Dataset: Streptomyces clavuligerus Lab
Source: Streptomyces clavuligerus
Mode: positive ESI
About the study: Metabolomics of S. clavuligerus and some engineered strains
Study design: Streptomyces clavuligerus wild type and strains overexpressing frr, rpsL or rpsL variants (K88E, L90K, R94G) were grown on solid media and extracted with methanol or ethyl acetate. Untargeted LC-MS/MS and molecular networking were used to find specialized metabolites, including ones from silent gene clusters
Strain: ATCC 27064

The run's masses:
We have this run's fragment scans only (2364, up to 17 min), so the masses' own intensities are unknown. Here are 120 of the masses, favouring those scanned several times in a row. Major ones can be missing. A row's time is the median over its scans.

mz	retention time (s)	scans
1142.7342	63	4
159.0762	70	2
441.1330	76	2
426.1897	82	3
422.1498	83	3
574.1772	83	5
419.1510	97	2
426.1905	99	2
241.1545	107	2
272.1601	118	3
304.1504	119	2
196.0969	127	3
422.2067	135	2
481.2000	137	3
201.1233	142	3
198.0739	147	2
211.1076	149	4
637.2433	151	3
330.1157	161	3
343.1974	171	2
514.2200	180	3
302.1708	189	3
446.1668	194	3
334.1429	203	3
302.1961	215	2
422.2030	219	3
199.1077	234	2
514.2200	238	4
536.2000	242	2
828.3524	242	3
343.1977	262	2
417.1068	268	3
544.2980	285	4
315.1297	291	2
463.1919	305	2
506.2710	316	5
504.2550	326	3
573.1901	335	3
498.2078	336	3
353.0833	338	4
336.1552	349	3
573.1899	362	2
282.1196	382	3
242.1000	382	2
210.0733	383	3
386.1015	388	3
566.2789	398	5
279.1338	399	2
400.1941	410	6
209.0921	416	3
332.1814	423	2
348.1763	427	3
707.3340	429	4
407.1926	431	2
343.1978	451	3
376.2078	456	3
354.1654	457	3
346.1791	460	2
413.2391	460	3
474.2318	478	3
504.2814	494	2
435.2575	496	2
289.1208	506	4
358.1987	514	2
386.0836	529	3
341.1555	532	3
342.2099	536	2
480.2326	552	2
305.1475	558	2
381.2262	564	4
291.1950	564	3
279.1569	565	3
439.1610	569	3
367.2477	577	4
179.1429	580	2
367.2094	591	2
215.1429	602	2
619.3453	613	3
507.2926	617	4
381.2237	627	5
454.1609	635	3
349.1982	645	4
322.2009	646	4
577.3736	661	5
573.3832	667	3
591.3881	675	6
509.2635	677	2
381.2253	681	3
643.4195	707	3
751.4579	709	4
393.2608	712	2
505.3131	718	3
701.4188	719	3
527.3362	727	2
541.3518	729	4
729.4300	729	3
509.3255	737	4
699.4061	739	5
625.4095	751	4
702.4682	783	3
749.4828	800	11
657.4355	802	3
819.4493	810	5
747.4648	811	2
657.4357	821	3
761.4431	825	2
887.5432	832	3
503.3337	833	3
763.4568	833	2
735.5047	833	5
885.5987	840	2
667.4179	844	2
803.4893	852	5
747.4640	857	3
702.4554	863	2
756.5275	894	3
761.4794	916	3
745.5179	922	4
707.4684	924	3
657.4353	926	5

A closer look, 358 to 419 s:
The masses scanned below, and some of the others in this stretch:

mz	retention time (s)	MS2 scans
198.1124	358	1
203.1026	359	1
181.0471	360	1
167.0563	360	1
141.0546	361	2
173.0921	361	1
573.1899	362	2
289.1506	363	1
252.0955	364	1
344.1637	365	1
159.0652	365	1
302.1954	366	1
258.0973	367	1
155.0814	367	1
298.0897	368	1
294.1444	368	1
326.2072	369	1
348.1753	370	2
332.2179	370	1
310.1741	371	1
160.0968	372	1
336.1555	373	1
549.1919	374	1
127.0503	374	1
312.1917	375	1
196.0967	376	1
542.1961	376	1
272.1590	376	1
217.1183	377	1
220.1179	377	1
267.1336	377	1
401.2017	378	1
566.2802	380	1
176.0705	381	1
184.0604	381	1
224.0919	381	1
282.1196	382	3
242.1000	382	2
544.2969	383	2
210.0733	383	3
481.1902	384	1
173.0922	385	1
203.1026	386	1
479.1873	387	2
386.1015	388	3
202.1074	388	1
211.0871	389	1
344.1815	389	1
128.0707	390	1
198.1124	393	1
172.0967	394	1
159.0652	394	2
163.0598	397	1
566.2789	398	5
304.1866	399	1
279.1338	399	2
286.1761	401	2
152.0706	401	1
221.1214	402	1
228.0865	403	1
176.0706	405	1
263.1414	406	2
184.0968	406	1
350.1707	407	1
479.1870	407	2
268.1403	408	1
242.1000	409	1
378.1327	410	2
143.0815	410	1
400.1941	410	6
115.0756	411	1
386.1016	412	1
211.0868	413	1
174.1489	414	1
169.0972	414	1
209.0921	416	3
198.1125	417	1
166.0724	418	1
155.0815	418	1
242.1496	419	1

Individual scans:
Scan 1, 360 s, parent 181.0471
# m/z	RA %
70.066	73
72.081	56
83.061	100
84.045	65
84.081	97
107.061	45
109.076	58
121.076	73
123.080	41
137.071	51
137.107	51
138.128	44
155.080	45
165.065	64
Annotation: Low-mass fragments fit 107.061 C6H7N2+. No confident formula. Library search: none.

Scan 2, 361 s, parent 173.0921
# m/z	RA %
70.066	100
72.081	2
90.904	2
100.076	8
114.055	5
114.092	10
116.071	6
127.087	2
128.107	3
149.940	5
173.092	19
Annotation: [M+H]+ of C7H12N2O3; a weak lead is H-pro-gly-oh, O=C(O)CNC(=O)C1CCCN1 or something close to it.
Peak formulas, by exact mass:
m/z 173.092 C7H13N2O3+ precursor
m/z 116.071 C5H10NO2+
m/z 114.092 C6H12NO+
m/z 114.055 C5H8NO2+
m/z 100.076 C5H10NO+
m/z 70.066 C4H8N+

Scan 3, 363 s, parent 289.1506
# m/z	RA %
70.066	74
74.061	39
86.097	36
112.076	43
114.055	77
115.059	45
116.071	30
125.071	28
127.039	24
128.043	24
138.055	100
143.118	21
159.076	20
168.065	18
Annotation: Low-mass fragments fit 168.065 C8H10NO3+, 159.076 C6H11N2O3+, 143.118 C7H15N2O+, 138.055 C7H8NO2+, 127.039 C6H7O3+, 125.071 C6H9N2O+, 116.071 C5H10NO2+, 114.055 C5H8NO2+, 112.076 C6H10NO+, 86.097 C5H12N+. Commonly read as 86.097 (leucine or isoleucine immonium), though other structures fit. No confident formula. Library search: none.

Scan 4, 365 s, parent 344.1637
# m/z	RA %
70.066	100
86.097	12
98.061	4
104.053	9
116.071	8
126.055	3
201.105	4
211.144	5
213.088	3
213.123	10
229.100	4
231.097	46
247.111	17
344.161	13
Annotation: [M+H]+ of C15H25N3O4S; a weak lead is Met-Pro-Pro, CSCCC(N)C(=O)N1CCCC1C(=O)N1CCCC1C(=O)O or something close to it. Class: Polypeptides.
Peak formulas, by exact mass:
m/z 344.161 C15H26N3O4S+ precursor
m/z 247.111 C10H19N2O3S+
m/z 229.100 C10H17N2O2S+
m/z 213.123 C10H17N2O3+
m/z 211.144 C11H19N2O2+
m/z 116.071 C5H10NO2+
m/z 104.053 C4H10NS+
m/z 86.097 C5H12N+
m/z 70.066 C4H8N+
Chance of each structure for C15H25N3O4S [M+H]+:
Met-Pro-Pro, CSCCC(N)C(=O)N1CCCC1C(=O)N1CCCC1C(=O)O, p=0.44
none of these, p=0.56

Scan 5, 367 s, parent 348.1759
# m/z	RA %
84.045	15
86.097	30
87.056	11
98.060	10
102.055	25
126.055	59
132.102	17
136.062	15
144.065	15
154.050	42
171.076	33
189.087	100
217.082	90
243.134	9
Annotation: C14H26N3O7+; most likely C14H25N3O7 as [M+H]+. No structure assigned. Class: Carboxylic acids and derivatives.
Peak formulas, by exact mass:
m/z 243.134 C11H19N2O4+
m/z 217.082 C8H13N2O5+
m/z 189.087 C7H13N2O4+
m/z 171.076 C7H11N2O3+
m/z 154.050 C7H8NO3+
m/z 144.065 C6H10NO3+
m/z 132.102 C6H14NO2+
m/z 126.055 C6H8NO2+
m/z 102.055 C4H8NO2+
m/z 98.060 C5H8NO+
m/z 87.056 C3H7N2O+
m/z 86.097 C5H12N+
m/z 84.045 C4H6NO+
Chance of each structure for C14H25N3O7 [M+H]+:
Ser-Glu-Leu, CC(C)CC(NC(=O)C(CCC(=O)O)NC(=O)C(N)CO)C(=O)O, p=0.24
Ser-Glu-Ile, CCC(C)C(NC(=O)C(CCC(=O)O)NC(=O)C(N)CO)C(=O)O, p=0.07
none of these, p=0.69

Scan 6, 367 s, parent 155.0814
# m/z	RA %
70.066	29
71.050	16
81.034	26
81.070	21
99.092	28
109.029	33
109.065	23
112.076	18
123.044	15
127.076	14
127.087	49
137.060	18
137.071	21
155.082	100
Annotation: [M+H]+ of C7H10N2O2; probably Cyclo-prolylglycine, O=C1NCC(=O)N2CCCC12 or a near isomer.
Peak formulas, by exact mass:
m/z 155.082 C7H11N2O2+ precursor
m/z 137.071 C7H9N2O+
m/z 127.087 C6H11N2O+
m/z 112.076 C6H10NO+
m/z 109.029 C6H5O2+
m/z 99.092 C5H11N2+
m/z 81.070 C6H9+
m/z 81.034 C5H5O+
m/z 71.050 C4H7O+
m/z 70.066 C4H8N+

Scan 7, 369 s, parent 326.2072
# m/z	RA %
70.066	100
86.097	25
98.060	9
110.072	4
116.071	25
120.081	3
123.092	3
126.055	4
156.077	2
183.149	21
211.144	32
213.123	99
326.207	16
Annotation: [M+H]+ of C16H27N3O4; a weak lead is Ile-Pro-Pro, CCC(C)C(N)C(=O)N1CCCC1C(=O)N1CCCC1C(=O)O or something close to it. Class: Polypeptides.
Peak formulas, by exact mass:
m/z 326.207 C16H28N3O4+ precursor
m/z 213.123 C10H17N2O3+
m/z 211.144 C11H19N2O2+
m/z 183.149 C10H19N2O+
m/z 116.071 C5H10NO2+
m/z 98.060 C5H8NO+
m/z 86.097 C5H12N+
m/z 70.066 C4H8N+
Chance of each structure for C16H27N3O4 [M+H]+:
Ile-Pro-Pro, CCC(C)C(N)C(=O)N1CCCC1C(=O)N1CCCC1C(=O)O, p=0.35
Leu-Pro-Pro, CC(C)CC(N)C(=O)N1CCCC1C(=O)N1CCCC1C(=O)O, p=0.13
none of these, p=0.52

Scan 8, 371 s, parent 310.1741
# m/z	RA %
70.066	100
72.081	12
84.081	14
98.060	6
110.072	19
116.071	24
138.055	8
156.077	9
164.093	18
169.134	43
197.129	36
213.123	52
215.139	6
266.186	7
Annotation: Ion formula probably C13H25N3NaO4+. The call may need more than this one scan.
Peak formulas, by exact mass:
m/z 215.139 C10H19N2O3+
m/z 213.123 C10H17N2O3+
m/z 197.129 C10H17N2O2+
m/z 169.134 C9H17N2O+
m/z 156.077 C6H10N3O2+
m/z 138.055 C7H8NO2+
m/z 116.071 C5H10NO2+
m/z 110.072 C5H8N3+
m/z 98.060 C5H8NO+
m/z 84.081 C5H10N+
m/z 72.081 C4H10N+
m/z 70.066 C4H8N+

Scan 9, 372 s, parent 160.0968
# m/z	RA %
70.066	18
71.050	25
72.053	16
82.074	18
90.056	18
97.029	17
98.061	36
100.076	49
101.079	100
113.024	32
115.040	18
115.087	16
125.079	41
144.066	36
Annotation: C7H14NO3+; most likely C7H13NO3 as [M+H]+. No structure assigned. Some main peaks are unassigned, so the spectrum may be mixed.

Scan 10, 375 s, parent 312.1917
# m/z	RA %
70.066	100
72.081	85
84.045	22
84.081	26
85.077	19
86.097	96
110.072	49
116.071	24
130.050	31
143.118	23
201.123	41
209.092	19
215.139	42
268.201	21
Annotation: [M+H]+ of C15H25N3O4; probably Val-pro-pro, CC(C)C(N)C(=O)N1CCCC1C(=O)N1CCCC1C(=O)O or a near isomer. A better scan would help confirm this.
Peak formulas, by exact mass:
m/z 215.139 C10H19N2O3+
m/z 209.092 C10H13N2O3+
m/z 201.123 C9H17N2O3+
m/z 143.118 C7H15N2O+
m/z 130.050 C5H8NO3+
m/z 116.071 C5H10NO2+
m/z 110.072 C5H8N3+
m/z 86.097 C5H12N+
m/z 85.077 C4H9N2+
m/z 84.081 C5H10N+
m/z 84.045 C4H6NO+
m/z 72.081 C4H10N+
m/z 70.066 C4H8N+

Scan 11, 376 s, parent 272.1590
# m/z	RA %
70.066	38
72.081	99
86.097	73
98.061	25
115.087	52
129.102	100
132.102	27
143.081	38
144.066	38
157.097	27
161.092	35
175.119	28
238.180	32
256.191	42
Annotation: Low-mass fragments fit 161.092 C6H13N2O3+, 157.097 C7H13N2O2+, 144.066 C6H10NO3+, 143.081 C6H11N2O2+, 132.102 C6H14NO2+, 129.102 C6H13N2O+, 115.087 C5H11N2O+, 98.061 C5H8NO+, 86.097 C5H12N+. Commonly read as 86.097 (leucine or isoleucine immonium), though other structures fit. No confident formula. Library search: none.

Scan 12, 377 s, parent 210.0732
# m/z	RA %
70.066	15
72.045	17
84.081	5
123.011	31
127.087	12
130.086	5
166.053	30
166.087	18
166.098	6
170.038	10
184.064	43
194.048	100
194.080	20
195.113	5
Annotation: The ion is C8H13NNaO4+. This ion alone may not settle the call. Some main peaks are unassigned, so the spectrum may be mixed.

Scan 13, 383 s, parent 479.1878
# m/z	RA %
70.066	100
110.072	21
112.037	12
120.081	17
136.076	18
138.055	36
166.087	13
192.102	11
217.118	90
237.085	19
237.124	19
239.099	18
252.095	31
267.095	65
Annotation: Ion formula probably C19H31N2O12+. The call may need more than this one scan.
Peak formulas, by exact mass:
m/z 237.124 C12H17N2O3+
m/z 217.118 C9H17N2O4+
m/z 192.102 C11H14NO2+
m/z 166.087 C9H12NO2+
m/z 138.055 C7H8NO2+
m/z 136.076 C8H10NO+
m/z 120.081 C8H10N+
m/z 70.066 C4H8N+
Chance of each structure:
(NAG)(NAM)-None, CC(=O)NC1C(OC2C(CO)OC(O)C(NC(C)=O)C2OC(C)C(=O)O)OC(CO)C(O)C1O as [M+H-H2O]+, p=0.09
(NAG)(anNAM)-None, CC(=O)NC1C(OC2C3COC(O3)C(NC(C)=O)C2OC(C)C(=O)O)OC(CO)C(O)C1O as [M+H]+, p=0.03
none of these, p=0.88

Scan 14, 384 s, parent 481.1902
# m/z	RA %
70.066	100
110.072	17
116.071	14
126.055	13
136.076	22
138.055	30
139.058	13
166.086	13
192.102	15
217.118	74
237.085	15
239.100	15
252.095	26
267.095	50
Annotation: Low-mass fragments fit 138.055 C7H8NO2+, 136.076 C8H10NO+, 126.055 C6H8NO2+, 116.071 C5H10NO2+, 110.072 C5H8N3+. Commonly read as 136.076 (tyrosine immonium), 110.072 (histidine immonium), though other structures fit. No confident formula. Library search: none.

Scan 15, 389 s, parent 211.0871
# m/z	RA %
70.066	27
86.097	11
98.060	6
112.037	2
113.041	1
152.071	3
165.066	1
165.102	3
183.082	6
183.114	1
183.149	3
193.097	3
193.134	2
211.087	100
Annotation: Ion formula probably C13H11N2O+. The call may need more than this one scan.

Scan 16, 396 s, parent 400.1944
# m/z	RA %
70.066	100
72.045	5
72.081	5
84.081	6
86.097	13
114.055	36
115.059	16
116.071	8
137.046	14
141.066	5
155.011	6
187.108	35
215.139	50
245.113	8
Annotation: Low-mass fragments fit 137.046 C5H5N4O+, 116.071 C5H10NO2+, 114.055 C5H8NO2+, 84.081 C5H10N+, 72.045 C3H6NO+. No confident formula. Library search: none.

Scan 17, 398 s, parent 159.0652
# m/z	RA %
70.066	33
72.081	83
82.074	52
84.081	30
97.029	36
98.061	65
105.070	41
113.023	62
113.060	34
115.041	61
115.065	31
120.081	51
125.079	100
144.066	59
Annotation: Losses from the precursor: CH2O2 to 113.060, C2H6O to 113.023. Low-mass fragments fit 120.081 C8H10N+, 113.060 C6H9O2+, 113.023 C5H5O3+, 105.070 C8H9+, 98.061 C5H8NO+, 97.029 C5H5O2+. Commonly read as 120.081 (phenylalanine immonium), though other structures fit. No confident formula. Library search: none.

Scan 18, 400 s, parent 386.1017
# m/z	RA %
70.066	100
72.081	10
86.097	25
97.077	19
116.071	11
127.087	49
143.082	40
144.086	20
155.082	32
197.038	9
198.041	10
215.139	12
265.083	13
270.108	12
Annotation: Low-mass fragments fit 155.082 C7H11N2O2+, 143.082 C6H11N2O2+, 127.087 C6H11N2O+, 116.071 C5H10NO2+, 97.077 C5H9N2+, 86.097 C5H12N+. Commonly read as 86.097 (leucine or isoleucine immonium), though other structures fit. No confident formula. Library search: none.

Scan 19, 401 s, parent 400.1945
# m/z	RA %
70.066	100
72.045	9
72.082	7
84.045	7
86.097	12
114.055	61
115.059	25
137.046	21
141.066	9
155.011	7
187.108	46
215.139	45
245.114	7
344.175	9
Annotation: Low-mass fragments fit 141.066 C6H9N2O2+, 137.046 C5H5N4O+, 114.055 C5H8NO2+, 86.097 C5H12N+. No confident formula. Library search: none.

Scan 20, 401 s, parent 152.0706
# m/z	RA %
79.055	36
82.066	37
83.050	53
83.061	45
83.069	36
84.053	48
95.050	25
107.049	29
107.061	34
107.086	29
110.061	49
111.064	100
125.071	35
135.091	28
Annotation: The ion is C8H10NO2+.

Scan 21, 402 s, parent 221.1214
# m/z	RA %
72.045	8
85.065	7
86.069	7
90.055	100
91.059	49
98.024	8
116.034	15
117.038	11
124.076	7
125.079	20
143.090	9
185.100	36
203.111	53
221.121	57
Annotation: The ion is C9H18NO5+. What was isolated is the M+1 isotope of that ion.

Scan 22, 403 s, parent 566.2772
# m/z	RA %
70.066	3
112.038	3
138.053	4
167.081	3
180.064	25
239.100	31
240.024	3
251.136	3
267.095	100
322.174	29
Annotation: C24H41N5NaO9+; most likely C24H41N5O9 as [M+Na]+. No structure assigned. This ion alone may not settle the call.
Peak formulas, by exact mass:
m/z 322.174 C14H25N3NaO4+
m/z 267.095 C10H16N2NaO5+
m/z 239.100 C9H16N2NaO4+
m/z 180.064 C7H11NNaO3+

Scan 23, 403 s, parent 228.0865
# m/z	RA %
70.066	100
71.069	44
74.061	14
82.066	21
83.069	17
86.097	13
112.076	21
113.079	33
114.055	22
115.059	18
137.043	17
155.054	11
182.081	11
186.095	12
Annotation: Ion formula probably C10H14NO5+.
Peak formulas, by exact mass:
m/z 182.081 C9H12NO3+
m/z 114.055 C5H8NO2+
m/z 112.076 C6H10NO+
m/z 82.066 C5H8N+
m/z 74.061 C3H8NO+
m/z 70.066 C4H8N+

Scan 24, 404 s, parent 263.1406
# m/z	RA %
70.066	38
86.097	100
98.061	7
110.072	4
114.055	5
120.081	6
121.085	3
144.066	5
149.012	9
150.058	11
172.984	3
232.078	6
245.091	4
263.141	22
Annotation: Low-mass fragments fit 120.081 C8H10N+, 98.061 C5H8NO+, 86.097 C5H12N+. Commonly read as 86.097 (leucine or isoleucine immonium), though other structures fit. No confident formula. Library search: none.

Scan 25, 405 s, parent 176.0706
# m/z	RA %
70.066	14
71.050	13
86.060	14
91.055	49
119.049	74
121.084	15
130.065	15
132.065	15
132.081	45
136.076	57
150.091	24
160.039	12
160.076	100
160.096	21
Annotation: C10H10NO2+; most likely C10H9NO2 as [M+H]+. No structure assigned.
Peak formulas, by exact mass:
m/z 160.039 C9H6NO2+
m/z 132.081 C9H10N+
m/z 130.065 C9H8N+
m/z 119.049 C8H7O+
m/z 91.055 C7H7+
m/z 71.050 C4H7O+

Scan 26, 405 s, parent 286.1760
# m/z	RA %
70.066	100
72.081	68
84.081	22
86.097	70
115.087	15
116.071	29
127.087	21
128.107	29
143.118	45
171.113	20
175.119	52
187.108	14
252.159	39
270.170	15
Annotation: Ion formula probably C13H24N3O4+. Class: Carboxylic acids and derivatives.
Peak formulas, by exact mass:
m/z 187.108 C8H15N2O3+
m/z 171.113 C8H15N2O2+
m/z 143.118 C7H15N2O+
m/z 128.107 C7H14NO+
m/z 127.087 C6H11N2O+
m/z 116.071 C5H10NO2+
m/z 115.087 C5H11N2O+
m/z 86.097 C5H12N+
m/z 84.081 C5H10N+
m/z 72.081 C4H10N+
m/z 70.066 C4H8N+
Chance of each structure for C13H23N3O4 [M+H]+:
Pro-Gly-Ile, CCC(C)C(NC(=O)CNC(=O)C1CCCN1)C(=O)O, p=0.14
CC(C)CC(N)C(=O)NCC(=O)N1CCCC1C(=O)O, p=0.07
Gly-Ile-Pro, CCC(C)C(NC(=O)CN)C(=O)N1CCCC1C(=O)O, p=0.04
none of these, p=0.75

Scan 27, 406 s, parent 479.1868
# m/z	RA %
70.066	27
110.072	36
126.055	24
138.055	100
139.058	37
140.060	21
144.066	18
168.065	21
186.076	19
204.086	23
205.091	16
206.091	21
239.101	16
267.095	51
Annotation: [M+H-H2O]+ of C19H32N2O13; probably (NAG)(NAM)-None, CC(=O)NC1C(OC2C(CO)OC(O)C(NC(C)=O)C2OC(C)C(=O)O)OC(CO)C(O)C1O or a near isomer. Class: Organooxygen compounds.
Peak formulas, by exact mass:
m/z 204.086 C8H14NO5+
m/z 186.076 C8H12NO4+
m/z 168.065 C8H10NO3+
m/z 144.066 C6H10NO3+
m/z 138.055 C7H8NO2+
m/z 126.055 C6H8NO2+
m/z 70.066 C4H8N+
Chance of each structure:
(NAG)(NAM)-None, CC(=O)NC1C(OC2C(CO)OC(O)C(NC(C)=O)C2OC(C)C(=O)O)OC(CO)C(O)C1O as [M+H-H2O]+, p=0.13
(NAG)(anNAM)-None, CC(=O)NC1C(OC2C3COC(O3)C(NC(C)=O)C2OC(C)C(=O)O)OC(CO)C(O)C1O as [M+H]+, p=0.04
none of these, p=0.83

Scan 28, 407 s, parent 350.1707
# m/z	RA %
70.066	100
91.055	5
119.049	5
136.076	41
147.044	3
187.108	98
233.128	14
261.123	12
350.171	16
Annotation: [M+H]+ of C17H23N3O5; a weak lead is Tyr-Pro-Ala, CC(NC(=O)C1CCCN1C(=O)C(N)Cc1ccc(O)cc1)C(=O)O or something close to it.
Peak formulas, by exact mass:
m/z 350.171 C17H24N3O5+ precursor
m/z 261.123 C14H17N2O3+
m/z 233.128 C13H17N2O2+
m/z 187.108 C8H15N2O3+
m/z 136.076 C8H10NO+
m/z 119.049 C8H7O+
m/z 91.055 C7H7+
m/z 70.066 C4H8N+

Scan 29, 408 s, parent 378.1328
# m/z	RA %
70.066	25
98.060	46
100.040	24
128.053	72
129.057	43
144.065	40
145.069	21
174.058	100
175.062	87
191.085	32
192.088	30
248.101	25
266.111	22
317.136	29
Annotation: Ion formula probably C14H24N3O7S+.
Peak formulas, by exact mass:
m/z 192.088 C7H14NO5+
m/z 191.085 C7H15N2O2S+
m/z 174.058 C7H12NO2S+
m/z 145.069 C7H13OS+
m/z 144.065 C6H10NO3+
m/z 129.057 C9H7N+•
m/z 128.053 C6H10NS+
m/z 100.040 C4H6NO2+
m/z 98.060 C5H8NO+
m/z 70.066 C4H8N+

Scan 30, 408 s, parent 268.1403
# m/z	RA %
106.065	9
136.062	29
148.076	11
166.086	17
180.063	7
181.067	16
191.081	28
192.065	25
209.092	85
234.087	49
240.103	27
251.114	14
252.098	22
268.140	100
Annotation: Losses from the precursor: NH3 to 251.114. Formula candidates: C11H18N5O3+ 0.69. Top candidate: [M+H]+ of C11H17N5O3. Under C11H18N5O3+: assigned product ions: 251.114 C11H15N4O3+, 209.092 C10H13N2O3+, 191.081 C10H11N2O2+, 166.086 C9H12NO2+, 148.076 C9H10NO+, 136.062 C5H6N5+, 106.065 C7H8N+. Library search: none.

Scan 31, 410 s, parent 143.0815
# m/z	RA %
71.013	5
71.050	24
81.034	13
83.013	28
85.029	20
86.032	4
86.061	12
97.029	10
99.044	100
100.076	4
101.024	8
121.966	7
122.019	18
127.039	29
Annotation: The ion is C6H11N2O2+.
Peak formulas, by exact mass:
m/z 99.044 C5H7O2+
m/z 97.029 C5H5O2+
m/z 86.061 C4H8NO+
m/z 85.029 C4H5O2+
m/z 83.013 C4H3O2+
m/z 81.034 C5H5O+
m/z 71.050 C4H7O+
m/z 71.013 C3H3O2+

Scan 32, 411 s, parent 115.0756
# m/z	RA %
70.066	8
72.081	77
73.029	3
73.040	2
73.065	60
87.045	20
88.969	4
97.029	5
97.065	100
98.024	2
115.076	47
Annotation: C6H11O2+; most likely C6H10O2 as [M+H]+. No structure assigned.
Peak formulas, by exact mass:
m/z 115.076 C6H11O2+ precursor
m/z 97.065 C6H9O+
m/z 87.045 C4H7O2+
m/z 73.065 C4H9O+
Chance of each structure for C6H10O2 [M+H]+:
5-Hexanolide, CC1CCCC(=O)O1, p=0.18
3-hexenoic acid, CCC=CCC(=O)O, p=0.08
Hexane-2,5-dione, CC(=O)CCC(C)=O, p=0.04
4-ethyl-4-methyloxetan-2-one, CCC1(C)CC(=O)O1, p=0.03
Gamma-Caprolactone, CCC1CCC(=O)O1, p=0.03
none of these, p=0.64

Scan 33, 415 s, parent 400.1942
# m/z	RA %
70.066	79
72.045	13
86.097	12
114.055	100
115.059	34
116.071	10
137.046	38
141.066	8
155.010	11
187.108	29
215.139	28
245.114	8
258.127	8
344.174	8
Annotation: Low-mass fragments fit 141.066 C6H9N2O2+, 137.046 C5H5N4O+, 116.071 C5H10NO2+, 114.055 C5H8NO2+, 86.097 C5H12N+. No confident formula. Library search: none.

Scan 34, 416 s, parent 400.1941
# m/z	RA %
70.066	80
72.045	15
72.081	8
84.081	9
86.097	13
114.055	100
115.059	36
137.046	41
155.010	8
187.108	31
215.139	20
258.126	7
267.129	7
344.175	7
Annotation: Low-mass fragments fit 137.046 C5H5N4O+, 114.055 C5H8NO2+, 86.097 C5H12N+, 84.081 C5H10N+. No confident formula. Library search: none.

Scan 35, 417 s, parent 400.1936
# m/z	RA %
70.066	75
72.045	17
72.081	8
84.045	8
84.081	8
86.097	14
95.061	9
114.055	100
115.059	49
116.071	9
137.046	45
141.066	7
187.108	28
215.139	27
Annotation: Low-mass fragments fit 141.066 C6H9N2O2+, 137.046 C5H5N4O+, 116.071 C5H10NO2+, 114.055 C5H8NO2+, 95.061 C5H7N2+, 86.097 C5H12N+, 84.081 C5H10N+, 84.045 C4H6NO+, 72.081 C4H10N+. No confident formula. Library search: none.

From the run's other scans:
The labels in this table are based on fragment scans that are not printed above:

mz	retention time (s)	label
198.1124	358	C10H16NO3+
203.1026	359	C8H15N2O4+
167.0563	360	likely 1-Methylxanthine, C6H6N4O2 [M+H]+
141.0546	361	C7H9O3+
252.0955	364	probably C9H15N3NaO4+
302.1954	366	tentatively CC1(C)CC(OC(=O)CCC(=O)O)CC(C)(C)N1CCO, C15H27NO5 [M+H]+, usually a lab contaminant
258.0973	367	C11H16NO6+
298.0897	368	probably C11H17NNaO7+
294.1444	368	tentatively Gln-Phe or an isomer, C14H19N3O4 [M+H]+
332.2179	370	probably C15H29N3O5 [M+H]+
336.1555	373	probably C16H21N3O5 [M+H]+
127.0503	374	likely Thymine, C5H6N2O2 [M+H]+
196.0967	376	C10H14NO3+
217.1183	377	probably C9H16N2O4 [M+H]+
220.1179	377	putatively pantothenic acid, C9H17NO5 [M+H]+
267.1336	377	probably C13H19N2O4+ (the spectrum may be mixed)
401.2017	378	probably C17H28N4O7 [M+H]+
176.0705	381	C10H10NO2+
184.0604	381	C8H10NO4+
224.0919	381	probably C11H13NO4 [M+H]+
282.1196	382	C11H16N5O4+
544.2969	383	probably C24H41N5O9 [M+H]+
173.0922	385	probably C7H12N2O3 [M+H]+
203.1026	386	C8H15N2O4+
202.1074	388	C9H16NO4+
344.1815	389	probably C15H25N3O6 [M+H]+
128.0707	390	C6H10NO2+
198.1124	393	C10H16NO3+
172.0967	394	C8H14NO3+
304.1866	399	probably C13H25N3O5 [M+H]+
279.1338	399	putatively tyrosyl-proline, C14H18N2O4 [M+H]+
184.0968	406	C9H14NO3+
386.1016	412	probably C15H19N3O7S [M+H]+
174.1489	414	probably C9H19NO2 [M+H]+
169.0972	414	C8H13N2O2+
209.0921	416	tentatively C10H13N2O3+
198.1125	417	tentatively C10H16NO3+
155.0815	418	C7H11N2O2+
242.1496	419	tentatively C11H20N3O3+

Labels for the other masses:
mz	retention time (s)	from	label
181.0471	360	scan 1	unassigned
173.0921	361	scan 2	tentatively H-pro-gly-oh or an isomer, C7H12N2O3 [M+H]+
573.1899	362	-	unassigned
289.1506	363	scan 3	unassigned
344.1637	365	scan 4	tentatively Met-Pro-Pro or an isomer, C15H25N3O4S [M+H]+
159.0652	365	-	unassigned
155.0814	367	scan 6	likely Cyclo-prolylglycine or an isomer, C7H10N2O2 [M+H]+
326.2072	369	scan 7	tentatively Ile-Pro-Pro or an isomer, C16H27N3O4 [M+H]+
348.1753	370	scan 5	probably C14H25N3O7 [M+H]+
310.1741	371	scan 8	tentatively C13H25N3NaO4+
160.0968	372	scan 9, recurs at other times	probably C7H13NO3 [M+H]+ (the spectrum may be mixed) (perhaps background, or a peak's tail)
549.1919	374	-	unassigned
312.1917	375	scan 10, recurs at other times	likely Val-pro-pro or an isomer, C15H25N3O4 [M+H]+ (perhaps background, or a peak's tail)
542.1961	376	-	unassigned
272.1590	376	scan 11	unassigned
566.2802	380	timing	probably [M+Na]+ of the molecule that gives 544.2969 (C24H41N5O9)
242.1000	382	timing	probably [M+Na]+ of the molecule that gives 220.1179 (putatively pantothenic acid)
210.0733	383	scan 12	probably C8H13NNaO4+ (the spectrum may be mixed)
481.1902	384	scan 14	unassigned
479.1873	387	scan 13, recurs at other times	tentatively C19H31N2O12+ (perhaps background, or a peak's tail)
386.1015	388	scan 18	unassigned
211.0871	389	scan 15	tentatively C13H11N2O+
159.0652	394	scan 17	unassigned
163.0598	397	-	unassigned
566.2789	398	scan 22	probably C24H41N5O9 [M+Na]+
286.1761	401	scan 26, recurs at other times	tentatively C13H24N3O4+ (perhaps background, or a peak's tail)
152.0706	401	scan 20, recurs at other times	probably C8H10NO2+ (perhaps background, or a peak's tail)
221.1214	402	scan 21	perhaps an isotope peak of C9H18NO5+
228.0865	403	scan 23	tentatively C10H14NO5+
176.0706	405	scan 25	probably C10H9NO2 [M+H]+
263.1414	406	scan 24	unassigned
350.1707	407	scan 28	tentatively Tyr-Pro-Ala or an isomer, C17H23N3O5 [M+H]+
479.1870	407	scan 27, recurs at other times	likely (NAG)(NAM)-None or an isomer, C19H32N2O13 [M+H-H2O]+ (perhaps background, or a peak's tail)
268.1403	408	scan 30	unassigned
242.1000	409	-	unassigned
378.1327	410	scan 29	tentatively C14H24N3O7S+
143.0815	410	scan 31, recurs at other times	C6H11N2O2+ (perhaps background, or a peak's tail)
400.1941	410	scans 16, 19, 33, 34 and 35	unassigned
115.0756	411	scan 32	probably C6H10O2 [M+H]+
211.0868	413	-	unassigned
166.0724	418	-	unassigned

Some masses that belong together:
- At 377 s, 2 masses probably come from one molecule, putatively pantothenic acid (C9H17NO5): 220.1179 [M+H]+ and 242.1000 [M+Na]+.
- At 383 s, 2 masses probably come from one molecule, C24H41N5O9: 544.2969 [M+H]+ and 566.2802 [M+Na]+.